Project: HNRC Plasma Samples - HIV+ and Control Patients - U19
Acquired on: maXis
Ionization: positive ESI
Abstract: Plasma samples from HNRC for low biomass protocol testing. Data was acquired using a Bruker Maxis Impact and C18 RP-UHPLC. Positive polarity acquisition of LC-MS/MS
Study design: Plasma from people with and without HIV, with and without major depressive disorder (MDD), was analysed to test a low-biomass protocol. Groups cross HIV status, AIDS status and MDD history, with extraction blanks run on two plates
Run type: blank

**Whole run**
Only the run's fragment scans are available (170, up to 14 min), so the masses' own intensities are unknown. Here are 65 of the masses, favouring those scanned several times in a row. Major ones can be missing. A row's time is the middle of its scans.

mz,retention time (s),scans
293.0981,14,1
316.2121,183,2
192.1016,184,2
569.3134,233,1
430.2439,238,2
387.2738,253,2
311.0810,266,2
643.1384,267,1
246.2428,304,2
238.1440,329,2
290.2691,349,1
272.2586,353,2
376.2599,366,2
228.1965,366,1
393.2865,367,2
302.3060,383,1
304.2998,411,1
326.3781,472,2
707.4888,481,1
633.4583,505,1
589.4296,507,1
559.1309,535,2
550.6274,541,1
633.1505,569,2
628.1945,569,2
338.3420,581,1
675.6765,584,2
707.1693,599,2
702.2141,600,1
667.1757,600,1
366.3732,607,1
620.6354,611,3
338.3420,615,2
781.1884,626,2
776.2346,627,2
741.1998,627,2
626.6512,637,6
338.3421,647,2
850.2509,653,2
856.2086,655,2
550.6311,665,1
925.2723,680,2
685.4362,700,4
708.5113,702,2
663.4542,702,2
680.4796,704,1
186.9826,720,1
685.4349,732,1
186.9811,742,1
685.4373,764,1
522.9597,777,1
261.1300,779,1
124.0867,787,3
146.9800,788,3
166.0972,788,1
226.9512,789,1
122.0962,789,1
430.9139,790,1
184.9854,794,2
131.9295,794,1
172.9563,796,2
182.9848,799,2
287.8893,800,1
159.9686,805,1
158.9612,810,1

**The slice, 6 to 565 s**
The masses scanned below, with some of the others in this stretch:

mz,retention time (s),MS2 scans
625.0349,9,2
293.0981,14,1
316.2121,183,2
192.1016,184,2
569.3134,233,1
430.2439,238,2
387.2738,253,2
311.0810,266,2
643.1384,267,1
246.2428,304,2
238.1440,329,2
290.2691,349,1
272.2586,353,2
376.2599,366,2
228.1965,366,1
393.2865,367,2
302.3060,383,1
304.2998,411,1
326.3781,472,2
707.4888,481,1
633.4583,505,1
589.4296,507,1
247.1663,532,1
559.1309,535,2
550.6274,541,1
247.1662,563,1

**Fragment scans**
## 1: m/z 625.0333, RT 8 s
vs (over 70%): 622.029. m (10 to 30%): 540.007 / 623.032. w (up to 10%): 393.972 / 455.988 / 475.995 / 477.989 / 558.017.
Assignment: Reads as inorganic or metal-containing ion. A better scan would help confirm this. Estimated probability 0.51.

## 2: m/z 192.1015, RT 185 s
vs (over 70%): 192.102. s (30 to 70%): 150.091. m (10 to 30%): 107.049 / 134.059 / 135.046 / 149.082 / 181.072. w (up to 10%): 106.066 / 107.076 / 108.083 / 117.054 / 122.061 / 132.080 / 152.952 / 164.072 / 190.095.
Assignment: Precursor loses C2H2O to 150.091, C2H4O2 to 132.080. Formula candidates: C11H14NO2+, score 0.77. Top candidate: [M+H]+ of C11H13NO2. If C11H14NO2+: fragment formulas: 150.091 C9H12NO+, 134.059 C8H8NO+, 132.080 C9H10N+, 107.049 C7H7O+. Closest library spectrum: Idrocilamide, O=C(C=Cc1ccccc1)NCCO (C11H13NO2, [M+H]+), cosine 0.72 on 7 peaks; too weak to name it.

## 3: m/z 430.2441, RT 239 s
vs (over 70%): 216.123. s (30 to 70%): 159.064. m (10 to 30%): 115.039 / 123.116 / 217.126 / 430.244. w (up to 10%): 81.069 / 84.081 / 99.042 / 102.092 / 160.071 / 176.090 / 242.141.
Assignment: [M+H]+ of C21H35NO8, probably COC(=O)CCC(=O)OCCN1C(C)(C)CC(OC(=O)CCC(=O)OC)CC1(C)C. Estimated probability 0.78. Class: Carboxylic acids and derivatives.
Ranked candidates for C21H35NO8 [M+H]+: 0.78 COC(=O)CCC(=O)OCCN1C(C)(C)CC(OC(=O)CCC(=O)OC)CC1(C)C | 0.22 something else
Peak assignments: 430.244 precursor | 216.123 C10H18NO4+ | 159.064 C7H11O4+ (piece *CCOC(=O)CCC(=O)OC) | 123.116 C9H15+ | 115.039 C5H7O3+ (piece *C(=O)CCC(=O)OC)

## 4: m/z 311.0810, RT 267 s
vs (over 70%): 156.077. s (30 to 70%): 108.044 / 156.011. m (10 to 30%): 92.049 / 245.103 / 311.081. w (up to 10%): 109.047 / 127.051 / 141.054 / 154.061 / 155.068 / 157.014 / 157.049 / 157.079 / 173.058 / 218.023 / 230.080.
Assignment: [M+H]+ of C12H14N4O4S, probably Sulfadimethoxine, COc1cc(NS(=O)(=O)c2ccc(N)cc2)nc(OC)n1. Estimated probability 0.79. Class: Benzene and substituted derivatives.
Ranked candidates for C12H14N4O4S [M+H]+: 0.79 Sulfadimethoxine, COc1cc(NS(=O)(=O)c2ccc(N)cc2)nc(OC)n1 | 0.09 sulphamoprine, COc1cc(OC)nc(NS(=O)(=O)c2ccc(N)cc2)n1 | 0.05 Sulfadoxine, COc1ncnc(NS(=O)(=O)c2ccc(N)cc2)c1OC | 0.07 something else
Peak assignments: 311.081 precursor | 245.103 C12H13N4O2+ (loss of H2O2S) | 218.023 C6H8N3O4S+ (piece *S(=O)(=O)Nc1cc(OC)nc(OC)n1) | 156.077 C6H10N3O2+ (piece *Nc1cc(OC)nc(OC)n1) | 156.011 C6H6NO2S+ (piece *S(=O)(=O)c1ccc(N)cc1) | 154.061 C6H8N3O2+ (piece *Nc1cc(OC)nc(OC)n1) | 141.054 C7H9O3+ (loss of C5H6N4OS) | 108.044 C6H6NO+ | 92.049 C6H6N+ (piece *c1ccc(N)cc1)

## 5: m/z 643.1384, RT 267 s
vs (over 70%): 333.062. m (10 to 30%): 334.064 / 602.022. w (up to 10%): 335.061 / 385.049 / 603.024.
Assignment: Comes out with scan 4, and together they fit one molecule, C12H14N4O4S, as [M+H]+ there and [2M+Na]+ here. The ion is then C24H28N8NaO8S2+.

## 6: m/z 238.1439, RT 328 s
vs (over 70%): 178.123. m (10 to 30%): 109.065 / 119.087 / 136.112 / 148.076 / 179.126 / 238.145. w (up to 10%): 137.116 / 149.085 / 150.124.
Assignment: C13H20NO3+; most likely C13H19NO3 as [M+H]+. No structure assigned. Estimated probability 0.89.
Peak assignments: 238.145 precursor | 178.123 C11H16NO+ (loss of C2H4O2) | 148.076 C9H10NO+ (loss of C4H10O2) | 136.112 C9H14N+ (loss of C4H6O3) | 109.065 C7H9O+ (loss of C6H11NO2)

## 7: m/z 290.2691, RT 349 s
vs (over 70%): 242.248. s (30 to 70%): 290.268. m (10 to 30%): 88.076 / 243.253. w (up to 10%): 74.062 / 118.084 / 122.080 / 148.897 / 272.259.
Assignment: Ion formula probably C16H36NO3+. Estimated probability 0.50.
Ranked candidates for C16H36NO3 [M]+: 0.43 dodecyl-hydroxy-bis(2-hydroxyethyl)azanium, CCCCCCCCCCCC[N+](O)(CCO)CCO | 0.57 something else
Peak assignments: 290.268 precursor | 272.259 C16H34NO2+ (loss of H2O) | 242.248 C15H32NO+ (loss of CH4O2) | 88.076 C4H10NO+

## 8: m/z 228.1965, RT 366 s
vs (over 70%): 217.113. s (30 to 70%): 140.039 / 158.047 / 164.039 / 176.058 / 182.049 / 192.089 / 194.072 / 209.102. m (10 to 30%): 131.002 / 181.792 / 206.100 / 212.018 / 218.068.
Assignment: Ion formula probably C13H26NO2+. Much of the strong signal is not assigned to this ion.

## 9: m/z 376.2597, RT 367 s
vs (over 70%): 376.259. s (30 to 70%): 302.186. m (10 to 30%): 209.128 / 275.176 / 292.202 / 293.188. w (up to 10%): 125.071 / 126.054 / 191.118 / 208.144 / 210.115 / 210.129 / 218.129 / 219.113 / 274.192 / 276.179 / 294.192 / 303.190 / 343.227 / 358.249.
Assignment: [M+H]+ of C21H33N3O3, probably CC(C)(C)C(=O)Nc1cc(NC(=O)C(C)(C)C)cc(NC(=O)C(C)(C)C)c1. Estimated probability 0.71. Class: Benzene and substituted derivatives.
Ranked candidates for C21H33N3O3 [M+H]+: 0.71 CC(C)(C)C(=O)Nc1cc(NC(=O)C(C)(C)C)cc(NC(=O)C(C)(C)C)c1 | 0.29 something else
Peak assignments: 376.259 precursor | 358.249 C21H32N3O2+ (loss of H2O) | 302.186 C17H24N3O2+ (loss of C4H10O) | 293.188 C19H23N3+• | 292.202 C16H26N3O2+ (piece *Nc1cc(NC(=O)C(C)(C)C)cc(NC(=O)C(C)(C)C)c1) | 275.176 C16H23N2O2+ (piece *c1cc(NC(=O)C(C)(C)C)cc(NC(=O)C(C)(C)C)c1) | 219.113 C12H15N2O2+ (loss of C9H19NO) | 218.129 C12H16N3O+ (loss of C9H18O2) | 209.128 C11H17N2O2+ (loss of C10H17NO) | 208.144 C11H18N3O+ (loss of C10H16O2) | 191.118 C11H15N2O+ (loss of C10H19NO2) | 126.054 C6H8NO2+ | 125.071 C6H9N2O+

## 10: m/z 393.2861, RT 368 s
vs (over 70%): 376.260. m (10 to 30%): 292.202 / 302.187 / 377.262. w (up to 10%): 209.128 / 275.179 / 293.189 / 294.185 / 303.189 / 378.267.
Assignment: Appears at about the same time as scan 9, and together they fit one molecule, C21H33N3O3, as [M+H]+ there and [M+NH4]+ here. Tentatively CC(C)(C)C(=O)Nc1cc(NC(=O)C(C)(C)C)cc(NC(=O)C(C)(C)C)c1 (C21H33N3O3, [M+NH4]+). Estimated probability 0.67. Class: Benzene and substituted derivatives.
Ranked candidates for C21H33N3O3 [M+NH4]+: 0.67 CC(C)(C)C(=O)Nc1cc(NC(=O)C(C)(C)C)cc(NC(=O)C(C)(C)C)c1 | 0.05 N-[3,5-bis(2-methylbutanoylamino)phenyl]-2-methylbutanamide, CCC(C)C(=O)Nc1cc(NC(=O)C(C)CC)cc(NC(=O)C(C)CC)c1 | 0.28 something else
Peak assignments: 376.260 C21H34N3O3+ (loss of NH3) | 302.187 C19H26O3+• | 292.202 C16H26N3O2+ (loss of C5H11NO) | 209.128 C11H17N2O2+ (loss of C10H20N2O)

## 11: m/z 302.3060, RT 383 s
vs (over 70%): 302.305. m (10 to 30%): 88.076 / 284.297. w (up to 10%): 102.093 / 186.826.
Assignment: C18H40NO2+; most likely C18H39NO2 as [M+H]+. No structure assigned.

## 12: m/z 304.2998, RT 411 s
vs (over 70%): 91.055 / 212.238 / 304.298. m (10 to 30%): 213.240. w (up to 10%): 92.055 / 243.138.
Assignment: Composition C21H38N+; not identified further. A better scan would help confirm this.

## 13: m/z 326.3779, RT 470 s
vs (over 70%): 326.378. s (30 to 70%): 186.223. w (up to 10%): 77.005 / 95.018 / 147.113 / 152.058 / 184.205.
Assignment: [M]+ of C22H48N; a weak lead is Didecyl-dimethylammonium, CCCCCCCCCC[N+](C)(C)CCCCCCCCCC or something close to it. Estimated probability 0.62. Class: Organonitrogen compounds.
Peak assignments: 326.378 precursor | 186.223 C12H28N+ (loss of C10H20) | 184.205 C12H26N+ (loss of C10H22)

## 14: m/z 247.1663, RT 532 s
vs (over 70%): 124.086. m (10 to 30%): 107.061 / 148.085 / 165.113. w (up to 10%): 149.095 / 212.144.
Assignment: Ion formula probably C12H19N6+. Estimated probability 0.74.
Peak assignments: 165.113 C8H13N4+ (loss of C4H6N2) | 124.086 C6H10N3+ (loss of C6H9N3) | 107.061 C6H7N2+ (loss of C6H12N4)

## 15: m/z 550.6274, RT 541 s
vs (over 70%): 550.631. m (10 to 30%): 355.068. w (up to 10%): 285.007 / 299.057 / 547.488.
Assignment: Reads as siloxane background ion. Estimated probability 0.95.

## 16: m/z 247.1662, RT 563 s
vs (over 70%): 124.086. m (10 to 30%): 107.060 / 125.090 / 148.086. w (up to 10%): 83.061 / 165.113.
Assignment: Ion formula probably C12H19N6+. Estimated probability 0.74.
Peak assignments: 165.113 C8H13N4+ (loss of C4H6N2) | 148.086 C8H10N3+ (loss of C4H9N3) | 124.086 C6H10N3+ (loss of C6H9N3) | 107.060 C6H7N2+ (loss of C6H12N4) | 83.061 C4H7N2+ (loss of C8H12N4)

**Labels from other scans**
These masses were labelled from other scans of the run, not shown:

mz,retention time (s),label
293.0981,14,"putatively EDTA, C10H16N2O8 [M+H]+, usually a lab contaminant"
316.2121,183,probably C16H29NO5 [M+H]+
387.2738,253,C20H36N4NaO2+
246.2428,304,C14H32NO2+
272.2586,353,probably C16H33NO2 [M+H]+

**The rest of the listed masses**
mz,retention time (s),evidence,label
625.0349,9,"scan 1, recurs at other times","probably an inorganic or metal-containing ion (perhaps background, or a peak's tail)"
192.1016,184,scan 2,unknown
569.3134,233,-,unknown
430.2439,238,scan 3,"likely COC(=O)CCC(=O)OCCN1C(C)(C)CC(OC(=O)CCC(=O)OC)CC1(C)C, C21H35NO8 [M+H]+, usually a lab contaminant"
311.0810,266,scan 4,"likely Sulfadimethoxine, C12H14N4O4S [M+H]+, often an added standard"
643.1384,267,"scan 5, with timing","probably [2M+Na]+ of the molecule that gives 311.0810 (likely Sulfadimethoxine), often an added standard"
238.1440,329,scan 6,probably C13H19NO3 [M+H]+
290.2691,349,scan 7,tentatively C16H36NO3+
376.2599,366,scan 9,"likely CC(C)(C)C(=O)Nc1cc(NC(=O)C(C)(C)C)cc(NC(=O)C(C)(C)C)c1, C21H33N3O3 [M+H]+, usually a lab contaminant"
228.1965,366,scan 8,tentatively C13H26NO2+ (the spectrum may be mixed)
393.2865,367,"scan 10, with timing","probably [M+NH4]+ of the molecule that gives 376.2599 (C21H33N3O3), usually a lab contaminant"
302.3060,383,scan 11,probably C18H39NO2 [M+H]+
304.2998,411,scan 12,probably C21H38N+
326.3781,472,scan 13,"tentatively Didecyl-dimethylammonium or an isomer, C22H48N [M]+, usually a lab contaminant"
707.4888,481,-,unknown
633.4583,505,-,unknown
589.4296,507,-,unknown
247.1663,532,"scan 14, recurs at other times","tentatively C12H19N6+ (perhaps background, or a peak's tail)"
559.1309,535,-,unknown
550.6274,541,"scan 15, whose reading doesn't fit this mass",unknown
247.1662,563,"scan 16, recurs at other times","tentatively C12H19N6+ (perhaps background, or a peak's tail)"

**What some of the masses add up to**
- At 266 s, 2 masses probably come from one molecule, likely Sulfadimethoxine (C12H14N4O4S), often an added standard: 311.0810 [M+H]+ and 643.1384 [2M+Na]+.
- At 366 s, 2 masses probably come from one molecule, likely CC(C)(C)C(=O)Nc1cc(NC(=O)C(C)(C)C)cc(NC(=O)C(C)(C)C)c1 (C21H33N3O3), usually a lab contaminant: 376.2599 [M+H]+ and 393.2865 [M+NH4]+.